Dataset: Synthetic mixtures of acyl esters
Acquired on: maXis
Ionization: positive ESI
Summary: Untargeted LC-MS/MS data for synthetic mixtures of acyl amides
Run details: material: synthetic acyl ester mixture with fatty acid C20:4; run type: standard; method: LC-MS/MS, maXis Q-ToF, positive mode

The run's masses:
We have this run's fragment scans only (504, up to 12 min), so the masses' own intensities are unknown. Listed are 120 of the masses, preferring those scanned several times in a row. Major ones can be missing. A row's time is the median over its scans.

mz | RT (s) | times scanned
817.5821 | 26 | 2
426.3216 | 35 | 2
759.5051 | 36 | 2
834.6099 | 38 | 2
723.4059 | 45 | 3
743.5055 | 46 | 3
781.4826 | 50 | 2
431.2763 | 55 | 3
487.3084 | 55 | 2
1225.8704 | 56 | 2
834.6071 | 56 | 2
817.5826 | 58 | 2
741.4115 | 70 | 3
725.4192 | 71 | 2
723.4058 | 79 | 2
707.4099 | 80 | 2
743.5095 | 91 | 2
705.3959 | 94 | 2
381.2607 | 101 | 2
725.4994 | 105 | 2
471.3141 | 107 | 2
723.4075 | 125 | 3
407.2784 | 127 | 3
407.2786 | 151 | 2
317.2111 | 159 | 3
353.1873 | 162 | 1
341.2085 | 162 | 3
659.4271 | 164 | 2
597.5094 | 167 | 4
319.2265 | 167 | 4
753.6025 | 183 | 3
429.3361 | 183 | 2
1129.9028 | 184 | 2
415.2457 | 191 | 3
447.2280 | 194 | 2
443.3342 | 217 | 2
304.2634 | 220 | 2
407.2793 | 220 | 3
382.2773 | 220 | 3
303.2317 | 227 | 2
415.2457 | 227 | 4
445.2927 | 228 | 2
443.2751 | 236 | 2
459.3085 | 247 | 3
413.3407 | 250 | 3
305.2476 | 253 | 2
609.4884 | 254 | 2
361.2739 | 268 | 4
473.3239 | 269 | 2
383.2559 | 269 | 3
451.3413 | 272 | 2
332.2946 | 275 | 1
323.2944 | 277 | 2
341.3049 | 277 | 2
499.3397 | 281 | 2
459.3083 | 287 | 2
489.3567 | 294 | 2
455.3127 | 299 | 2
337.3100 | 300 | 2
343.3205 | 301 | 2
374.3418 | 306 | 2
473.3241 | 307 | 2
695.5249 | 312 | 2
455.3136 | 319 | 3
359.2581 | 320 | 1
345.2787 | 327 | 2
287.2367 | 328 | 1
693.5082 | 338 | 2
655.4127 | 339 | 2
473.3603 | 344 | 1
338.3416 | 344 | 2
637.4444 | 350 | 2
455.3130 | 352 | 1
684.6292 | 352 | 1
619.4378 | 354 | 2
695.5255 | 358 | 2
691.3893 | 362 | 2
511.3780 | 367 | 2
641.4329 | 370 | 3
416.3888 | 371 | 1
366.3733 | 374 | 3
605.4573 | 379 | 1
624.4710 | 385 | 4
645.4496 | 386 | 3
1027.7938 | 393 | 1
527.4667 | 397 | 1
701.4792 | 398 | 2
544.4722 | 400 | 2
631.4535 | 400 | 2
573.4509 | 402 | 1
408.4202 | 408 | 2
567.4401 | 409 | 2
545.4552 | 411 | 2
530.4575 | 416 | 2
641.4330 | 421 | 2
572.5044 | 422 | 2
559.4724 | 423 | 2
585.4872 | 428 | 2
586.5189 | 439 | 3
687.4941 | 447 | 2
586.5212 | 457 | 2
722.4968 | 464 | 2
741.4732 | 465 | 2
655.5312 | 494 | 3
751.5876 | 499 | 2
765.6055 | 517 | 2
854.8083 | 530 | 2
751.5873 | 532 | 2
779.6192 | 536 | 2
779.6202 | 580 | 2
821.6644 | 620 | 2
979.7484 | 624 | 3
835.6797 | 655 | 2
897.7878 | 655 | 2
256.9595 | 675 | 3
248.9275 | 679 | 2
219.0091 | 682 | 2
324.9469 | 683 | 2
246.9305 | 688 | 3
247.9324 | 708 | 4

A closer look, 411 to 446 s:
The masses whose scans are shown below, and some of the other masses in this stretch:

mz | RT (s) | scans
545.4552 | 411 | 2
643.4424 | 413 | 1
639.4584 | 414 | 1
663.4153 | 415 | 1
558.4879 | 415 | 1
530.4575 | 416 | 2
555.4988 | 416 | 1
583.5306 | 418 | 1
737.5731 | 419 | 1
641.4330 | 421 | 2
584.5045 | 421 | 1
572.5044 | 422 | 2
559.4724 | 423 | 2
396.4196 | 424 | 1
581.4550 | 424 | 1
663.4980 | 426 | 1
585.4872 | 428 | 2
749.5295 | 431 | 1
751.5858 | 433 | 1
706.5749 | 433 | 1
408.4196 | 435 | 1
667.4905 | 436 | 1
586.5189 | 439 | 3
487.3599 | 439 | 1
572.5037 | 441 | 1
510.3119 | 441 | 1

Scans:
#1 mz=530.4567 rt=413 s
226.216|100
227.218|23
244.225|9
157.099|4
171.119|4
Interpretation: The ion is C34H60NO3+. Likely class: Sphingolipids.
Peaks:
  m/z 226.216 C14H28NO+

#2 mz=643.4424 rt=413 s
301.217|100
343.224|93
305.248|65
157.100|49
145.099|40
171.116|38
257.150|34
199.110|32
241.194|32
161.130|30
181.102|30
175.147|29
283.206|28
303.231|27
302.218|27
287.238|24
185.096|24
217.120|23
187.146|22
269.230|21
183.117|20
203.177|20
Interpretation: Small ions: 171.116 C13H15+.

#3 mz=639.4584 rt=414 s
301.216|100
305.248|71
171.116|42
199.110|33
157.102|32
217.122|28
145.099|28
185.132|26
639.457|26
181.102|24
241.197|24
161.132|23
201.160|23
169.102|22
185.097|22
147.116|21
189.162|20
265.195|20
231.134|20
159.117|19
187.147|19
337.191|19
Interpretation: Small ions: 171.116 C13H15+, 147.116 C11H15+.

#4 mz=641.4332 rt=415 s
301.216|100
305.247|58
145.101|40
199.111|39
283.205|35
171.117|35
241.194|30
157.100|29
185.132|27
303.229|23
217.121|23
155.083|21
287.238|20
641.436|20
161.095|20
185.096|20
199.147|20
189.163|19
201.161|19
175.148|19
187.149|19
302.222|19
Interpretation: Small ions: 171.117 C13H15+.

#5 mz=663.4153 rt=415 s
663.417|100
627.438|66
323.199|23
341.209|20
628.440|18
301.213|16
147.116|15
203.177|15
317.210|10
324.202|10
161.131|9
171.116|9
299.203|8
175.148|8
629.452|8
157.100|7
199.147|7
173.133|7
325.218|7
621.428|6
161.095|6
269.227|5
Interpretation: Neutral losses: HCl to 627.438. Small ions: 173.133 C13H17+, 171.116 C13H15+, 147.116 C11H15+.

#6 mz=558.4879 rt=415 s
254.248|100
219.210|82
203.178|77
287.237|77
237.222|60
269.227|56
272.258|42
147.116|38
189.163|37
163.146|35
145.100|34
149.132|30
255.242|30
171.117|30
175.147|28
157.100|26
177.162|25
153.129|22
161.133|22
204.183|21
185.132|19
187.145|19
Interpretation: Tentative composition C36H64NO3+.
Peaks:
  m/z 147.116 C11H15+
  m/z 175.147 C13H19+
  m/z 185.132 C14H17+
  m/z 189.163 C14H21+
  m/z 203.178 C15H23+
  m/z 219.210 C16H27+
  m/z 254.248 C16H32NO+
  m/z 272.258 C16H34NO2+
  m/z 287.237 C20H31O+

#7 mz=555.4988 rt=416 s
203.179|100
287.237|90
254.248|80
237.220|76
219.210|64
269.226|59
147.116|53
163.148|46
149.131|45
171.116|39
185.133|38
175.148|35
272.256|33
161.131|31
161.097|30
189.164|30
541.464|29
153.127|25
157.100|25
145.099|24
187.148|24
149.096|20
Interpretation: C34H67O5+; most likely C34H66O5 as [M+H]+. No structure assigned. Likely class: Fatty Acyls. This scan alone may not settle the call.
Peaks:
  m/z 147.116 C11H15+
  m/z 149.096 C10H13O+
  m/z 153.127 C10H17O+
  m/z 161.097 C11H13O+
  m/z 163.148 C12H19+
  m/z 171.116 C13H15+
  m/z 175.148 C13H19+
  m/z 185.133 C14H17+
  m/z 187.148 C14H19+
  m/z 189.164 C14H21+
  m/z 203.179 C15H23+
  m/z 219.210 C16H27+
  m/z 237.220 C16H29O+
  m/z 269.226 C20H29+

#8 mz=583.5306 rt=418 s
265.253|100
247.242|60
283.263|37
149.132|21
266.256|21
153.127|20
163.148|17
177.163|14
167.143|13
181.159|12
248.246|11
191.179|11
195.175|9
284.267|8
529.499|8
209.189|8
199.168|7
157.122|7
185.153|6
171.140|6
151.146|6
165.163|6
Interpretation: Tentatively 12-(12-hydroxyoctadecanoyloxy)octadecanoic acid, CCCCCCC(O)CCCCCCCCCCC(=O)OC(CCCCCC)CCCCCCCCCCC(=O)O or a related isomer (C36H70O5, [M+H]+). Likely class: Fatty Acyls.
Peaks:
  m/z 153.127 C10H17O+
  m/z 157.122 C9H17O2+
  m/z 163.148 C12H19+
  m/z 165.163 C12H21+
  m/z 167.143 C11H19O+
  m/z 177.163 C13H21+
  m/z 181.159 C12H21O+
  m/z 185.153 C11H21O2+
  m/z 191.179 C14H23+
  m/z 195.175 C13H23O+
  m/z 199.168 C12H23O2+
  m/z 209.189 C14H25O+
  m/z 265.253 C18H33O+
  m/z 283.263 C18H35O2+
Chance of each structure for C36H70O5 [M+H]+:
  12-(12-hydroxyoctadecanoyloxy)octadecanoic acid, CCCCCCC(O)CCCCCCCCCCC(=O)OC(CCCCCC)CCCCCCCCCCC(=O)O (0.23)
  12-(7-hydroxyoctadecanoyloxy)octadecanoic acid, CCCCCCCCCCCC(O)CCCCCC(=O)OC(CCCCCC)CCCCCCCCCCC(=O)O (0.08)
  2-(12-hydroxyoctadecanoyloxy)octadecanoic acid, CCCCCCCCCCCCCCCCC(OC(=O)CCCCCCCCCCC(O)CCCCCC)C(=O)O (0.08)
  2-(18-hydroxyoctadecanoyloxy)octadecanoic acid, CCCCCCCCCCCCCCCCC(OC(=O)CCCCCCCCCCCCCCCCCO)C(=O)O (0.04)
  something else (0.57)

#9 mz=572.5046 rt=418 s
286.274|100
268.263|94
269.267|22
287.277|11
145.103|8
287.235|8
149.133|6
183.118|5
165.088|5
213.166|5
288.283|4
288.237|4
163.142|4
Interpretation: Probably Cer 37:4;O3, C37H67NO4, as [M+H-H2O]+.
Peaks:
  m/z 268.263 C17H34NO+
  m/z 286.274 C17H36NO2+
  m/z 287.235 C20H31O+

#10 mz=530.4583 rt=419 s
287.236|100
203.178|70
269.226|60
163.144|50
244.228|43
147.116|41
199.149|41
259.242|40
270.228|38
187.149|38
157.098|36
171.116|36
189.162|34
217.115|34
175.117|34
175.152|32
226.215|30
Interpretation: Tentative composition C34H60NO3+. This scan alone may not settle the call.
Peaks:
  m/z 147.116 C11H15+
  m/z 171.116 C13H15+
  m/z 189.162 C14H21+
  m/z 203.178 C15H23+
  m/z 226.215 C14H28NO+
  m/z 259.242 C19H31+
  m/z 269.226 C20H29+
  m/z 287.236 C20H31O+

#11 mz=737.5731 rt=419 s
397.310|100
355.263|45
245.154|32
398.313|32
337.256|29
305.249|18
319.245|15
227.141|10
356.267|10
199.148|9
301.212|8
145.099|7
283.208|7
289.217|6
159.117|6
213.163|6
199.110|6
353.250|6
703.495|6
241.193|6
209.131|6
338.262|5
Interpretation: Tentative composition C47H77O6+.
Peaks:
  m/z 199.148 C15H19+
  m/z 209.131 C16H17+
  m/z 213.163 C16H21+
  m/z 245.154 C16H21O2+
  m/z 337.256 C17H37O6+
  m/z 355.263 C24H35O2+
  m/z 397.310 C27H41O2+

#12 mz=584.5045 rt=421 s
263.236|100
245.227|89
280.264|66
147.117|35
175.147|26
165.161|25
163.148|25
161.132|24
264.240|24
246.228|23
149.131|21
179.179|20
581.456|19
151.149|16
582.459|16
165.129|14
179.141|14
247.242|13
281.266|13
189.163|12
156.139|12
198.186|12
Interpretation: Tentative composition C38H66NO3+. This scan alone may not settle the call.

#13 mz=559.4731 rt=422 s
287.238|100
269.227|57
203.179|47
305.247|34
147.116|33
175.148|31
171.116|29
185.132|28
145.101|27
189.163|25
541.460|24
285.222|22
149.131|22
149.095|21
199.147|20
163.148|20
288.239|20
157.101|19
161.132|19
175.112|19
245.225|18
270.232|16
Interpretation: The ion is C36H63O4+. Likely class: Fatty Acyls.
Peaks:
  m/z 147.116 C11H15+
  m/z 149.095 C10H13O+
  m/z 163.148 C12H19+
  m/z 171.116 C13H15+
  m/z 175.112 C12H15O+
  m/z 175.148 C13H19+
  m/z 185.132 C14H17+
  m/z 189.163 C14H21+
  m/z 199.147 C15H19+
  m/z 203.179 C15H23+
  m/z 245.225 C18H29+
  m/z 305.247 C20H33O2+
  m/z 541.460 C36H61O3+ loss of H2O

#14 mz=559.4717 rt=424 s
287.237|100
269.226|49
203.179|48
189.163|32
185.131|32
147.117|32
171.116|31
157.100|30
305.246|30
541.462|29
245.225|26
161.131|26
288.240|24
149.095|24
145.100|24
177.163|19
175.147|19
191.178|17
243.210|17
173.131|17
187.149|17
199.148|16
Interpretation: The ion is C36H63O4+. Likely class: Fatty Acyls.
Peaks:
  m/z 147.117 C11H15+
  m/z 149.095 C10H13O+
  m/z 171.116 C13H15+
  m/z 173.131 C13H17+
  m/z 175.147 C13H19+
  m/z 177.163 C13H21+
  m/z 185.131 C14H17+
  m/z 189.163 C14H21+
  m/z 191.178 C14H23+
  m/z 199.148 C15H19+
  m/z 203.179 C15H23+
  m/z 243.210 C18H27+
  m/z 245.225 C18H29+
  m/z 269.226 C20H29+
  m/z 287.237 C20H31O+
  m/z 305.246 C20H33O2+

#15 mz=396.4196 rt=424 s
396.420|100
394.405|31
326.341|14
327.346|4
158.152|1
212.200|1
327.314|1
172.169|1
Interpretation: C26H54NO+; most likely C26H53NO as [M+H]+. No structure assigned.

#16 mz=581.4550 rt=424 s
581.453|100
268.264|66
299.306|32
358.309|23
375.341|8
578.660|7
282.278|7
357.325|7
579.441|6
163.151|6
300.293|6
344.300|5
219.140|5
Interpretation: The ion is C36H62NaO4+. Another ion of the same compound would help confirm this.

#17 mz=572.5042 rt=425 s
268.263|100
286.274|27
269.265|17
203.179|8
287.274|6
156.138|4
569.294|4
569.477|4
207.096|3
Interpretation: Probably Cer 37:4;O3, C37H67NO4, as [M+H-H2O]+.
Peaks:
  m/z 156.138 C9H18NO+
  m/z 203.179 C15H23+
  m/z 268.263 C17H34NO+
  m/z 286.274 C17H36NO2+

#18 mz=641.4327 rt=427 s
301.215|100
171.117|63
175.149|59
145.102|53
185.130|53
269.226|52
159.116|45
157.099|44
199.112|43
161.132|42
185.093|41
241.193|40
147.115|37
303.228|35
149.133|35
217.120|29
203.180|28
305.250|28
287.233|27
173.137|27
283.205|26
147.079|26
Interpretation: No annotation.

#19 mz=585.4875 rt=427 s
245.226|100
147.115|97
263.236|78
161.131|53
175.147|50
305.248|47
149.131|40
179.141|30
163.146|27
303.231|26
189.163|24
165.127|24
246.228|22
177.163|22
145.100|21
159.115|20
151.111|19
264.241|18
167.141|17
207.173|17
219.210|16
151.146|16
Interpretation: The ion is C38H65O4+. Likely class: Fatty Acyls.
Peaks:
  m/z 151.111 C10H15O+
  m/z 165.127 C11H17O+
  m/z 175.147 C13H19+
  m/z 177.163 C13H21+
  m/z 189.163 C14H21+
  m/z 207.173 C14H23O+
  m/z 219.210 C16H27+
  m/z 245.226 C18H29+
  m/z 263.236 C18H31O+
  m/z 303.231 C20H31O2+

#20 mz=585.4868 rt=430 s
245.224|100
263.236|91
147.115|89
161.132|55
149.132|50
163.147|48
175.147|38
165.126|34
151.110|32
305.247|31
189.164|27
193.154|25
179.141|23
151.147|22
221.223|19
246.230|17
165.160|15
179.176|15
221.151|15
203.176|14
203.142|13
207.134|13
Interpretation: The ion is C38H65O4+.

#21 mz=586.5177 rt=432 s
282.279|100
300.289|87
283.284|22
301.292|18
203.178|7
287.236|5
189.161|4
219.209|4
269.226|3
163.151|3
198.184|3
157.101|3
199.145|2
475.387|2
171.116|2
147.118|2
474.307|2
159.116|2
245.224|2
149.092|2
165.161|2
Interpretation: Candidate ion formulas, none certain: C38H68NO3+ 0.54. If right, neutral C38H67NO3, [M+H]+. Under C38H68NO3+: fragments: 300.289 C18H38NO2+, 287.236 C20H31O+, 282.279 C18H36NO+, 203.178 C15H23+.

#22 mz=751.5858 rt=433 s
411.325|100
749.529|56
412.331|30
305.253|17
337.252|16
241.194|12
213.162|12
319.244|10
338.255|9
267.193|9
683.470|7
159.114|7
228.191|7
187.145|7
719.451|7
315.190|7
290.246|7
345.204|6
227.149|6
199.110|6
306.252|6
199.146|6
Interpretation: Tentative composition C48H79O6+.
Peaks:
  m/z 199.110 C14H15O+
  m/z 199.146 C15H19+
  m/z 213.162 C16H21+
  m/z 241.194 C18H25+
  m/z 337.252 C24H33O+
  m/z 345.204 C21H29O4+
  m/z 411.325 C28H43O2+

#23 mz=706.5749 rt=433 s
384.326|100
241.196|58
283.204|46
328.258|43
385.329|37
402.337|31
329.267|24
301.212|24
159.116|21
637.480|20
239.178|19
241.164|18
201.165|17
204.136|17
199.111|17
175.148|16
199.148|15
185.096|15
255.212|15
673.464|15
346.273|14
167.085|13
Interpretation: No confident match or formula.

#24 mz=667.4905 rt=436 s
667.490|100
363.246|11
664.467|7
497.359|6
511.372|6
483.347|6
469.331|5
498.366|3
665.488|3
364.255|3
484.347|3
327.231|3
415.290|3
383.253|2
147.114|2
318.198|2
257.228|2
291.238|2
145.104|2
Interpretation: Tentative composition C40H68NaO6+.

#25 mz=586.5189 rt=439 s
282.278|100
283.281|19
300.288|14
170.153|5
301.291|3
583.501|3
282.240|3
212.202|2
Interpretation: Candidate ion formulas, none certain: C38H68NO3+ 0.79. If right, neutral C38H67NO3, [M+H]+. Under C38H68NO3+: assigned ions: 300.288 C18H38NO2+, 282.278 C18H36NO+, 170.153 C10H20NO+.

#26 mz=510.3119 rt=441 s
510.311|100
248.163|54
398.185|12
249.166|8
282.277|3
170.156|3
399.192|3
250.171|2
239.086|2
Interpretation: Candidate ion formulas, none certain: C33H40N3O2+ 0.36.

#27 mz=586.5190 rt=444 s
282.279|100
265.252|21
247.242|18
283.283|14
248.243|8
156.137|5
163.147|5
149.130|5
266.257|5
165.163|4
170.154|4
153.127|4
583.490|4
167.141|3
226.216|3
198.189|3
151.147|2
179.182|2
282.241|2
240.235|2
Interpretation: Tentatively the lipid Cer 38:5;O2 (C38H67NO3, [M+H]+).
Peaks:
  m/z 156.137 C9H18NO+
  m/z 163.147 C12H19+
  m/z 165.163 C12H21+
  m/z 247.242 C18H31+
  m/z 265.252 C18H33O+
  m/z 282.279 C18H36NO+

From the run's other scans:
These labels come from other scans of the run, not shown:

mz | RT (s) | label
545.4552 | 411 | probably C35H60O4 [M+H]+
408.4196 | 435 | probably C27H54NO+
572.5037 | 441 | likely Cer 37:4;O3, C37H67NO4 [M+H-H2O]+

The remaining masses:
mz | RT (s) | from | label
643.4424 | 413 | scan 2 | no label
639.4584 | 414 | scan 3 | no label
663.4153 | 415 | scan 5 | no label
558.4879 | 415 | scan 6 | tentatively C36H64NO3+
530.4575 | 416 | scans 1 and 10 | C34H60NO3+
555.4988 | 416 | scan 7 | probably C34H66O5 [M+H]+
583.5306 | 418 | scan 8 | tentatively 12-(12-hydroxyoctadecanoyloxy)octadecanoic acid or an isomer, C36H70O5 [M+H]+, usually a lab contaminant
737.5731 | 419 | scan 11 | tentatively C47H77O6+
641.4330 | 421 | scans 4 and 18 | no label
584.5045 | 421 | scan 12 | tentatively C38H66NO3+
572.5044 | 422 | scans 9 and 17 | likely Cer 37:4;O3, C37H67NO4 [M+H-H2O]+
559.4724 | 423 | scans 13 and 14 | C36H63O4+
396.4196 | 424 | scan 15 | probably C26H53NO [M+H]+
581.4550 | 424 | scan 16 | probably C36H62NaO4+
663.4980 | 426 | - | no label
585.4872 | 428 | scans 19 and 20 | C38H65O4+
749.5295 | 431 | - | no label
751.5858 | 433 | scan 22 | tentatively C48H79O6+
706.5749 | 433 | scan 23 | no label
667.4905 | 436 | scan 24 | tentatively C40H68NaO6+
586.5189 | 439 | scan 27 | tentatively Cer 38:5;O2, C38H67NO3 [M+H]+
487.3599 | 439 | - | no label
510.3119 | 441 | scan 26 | no label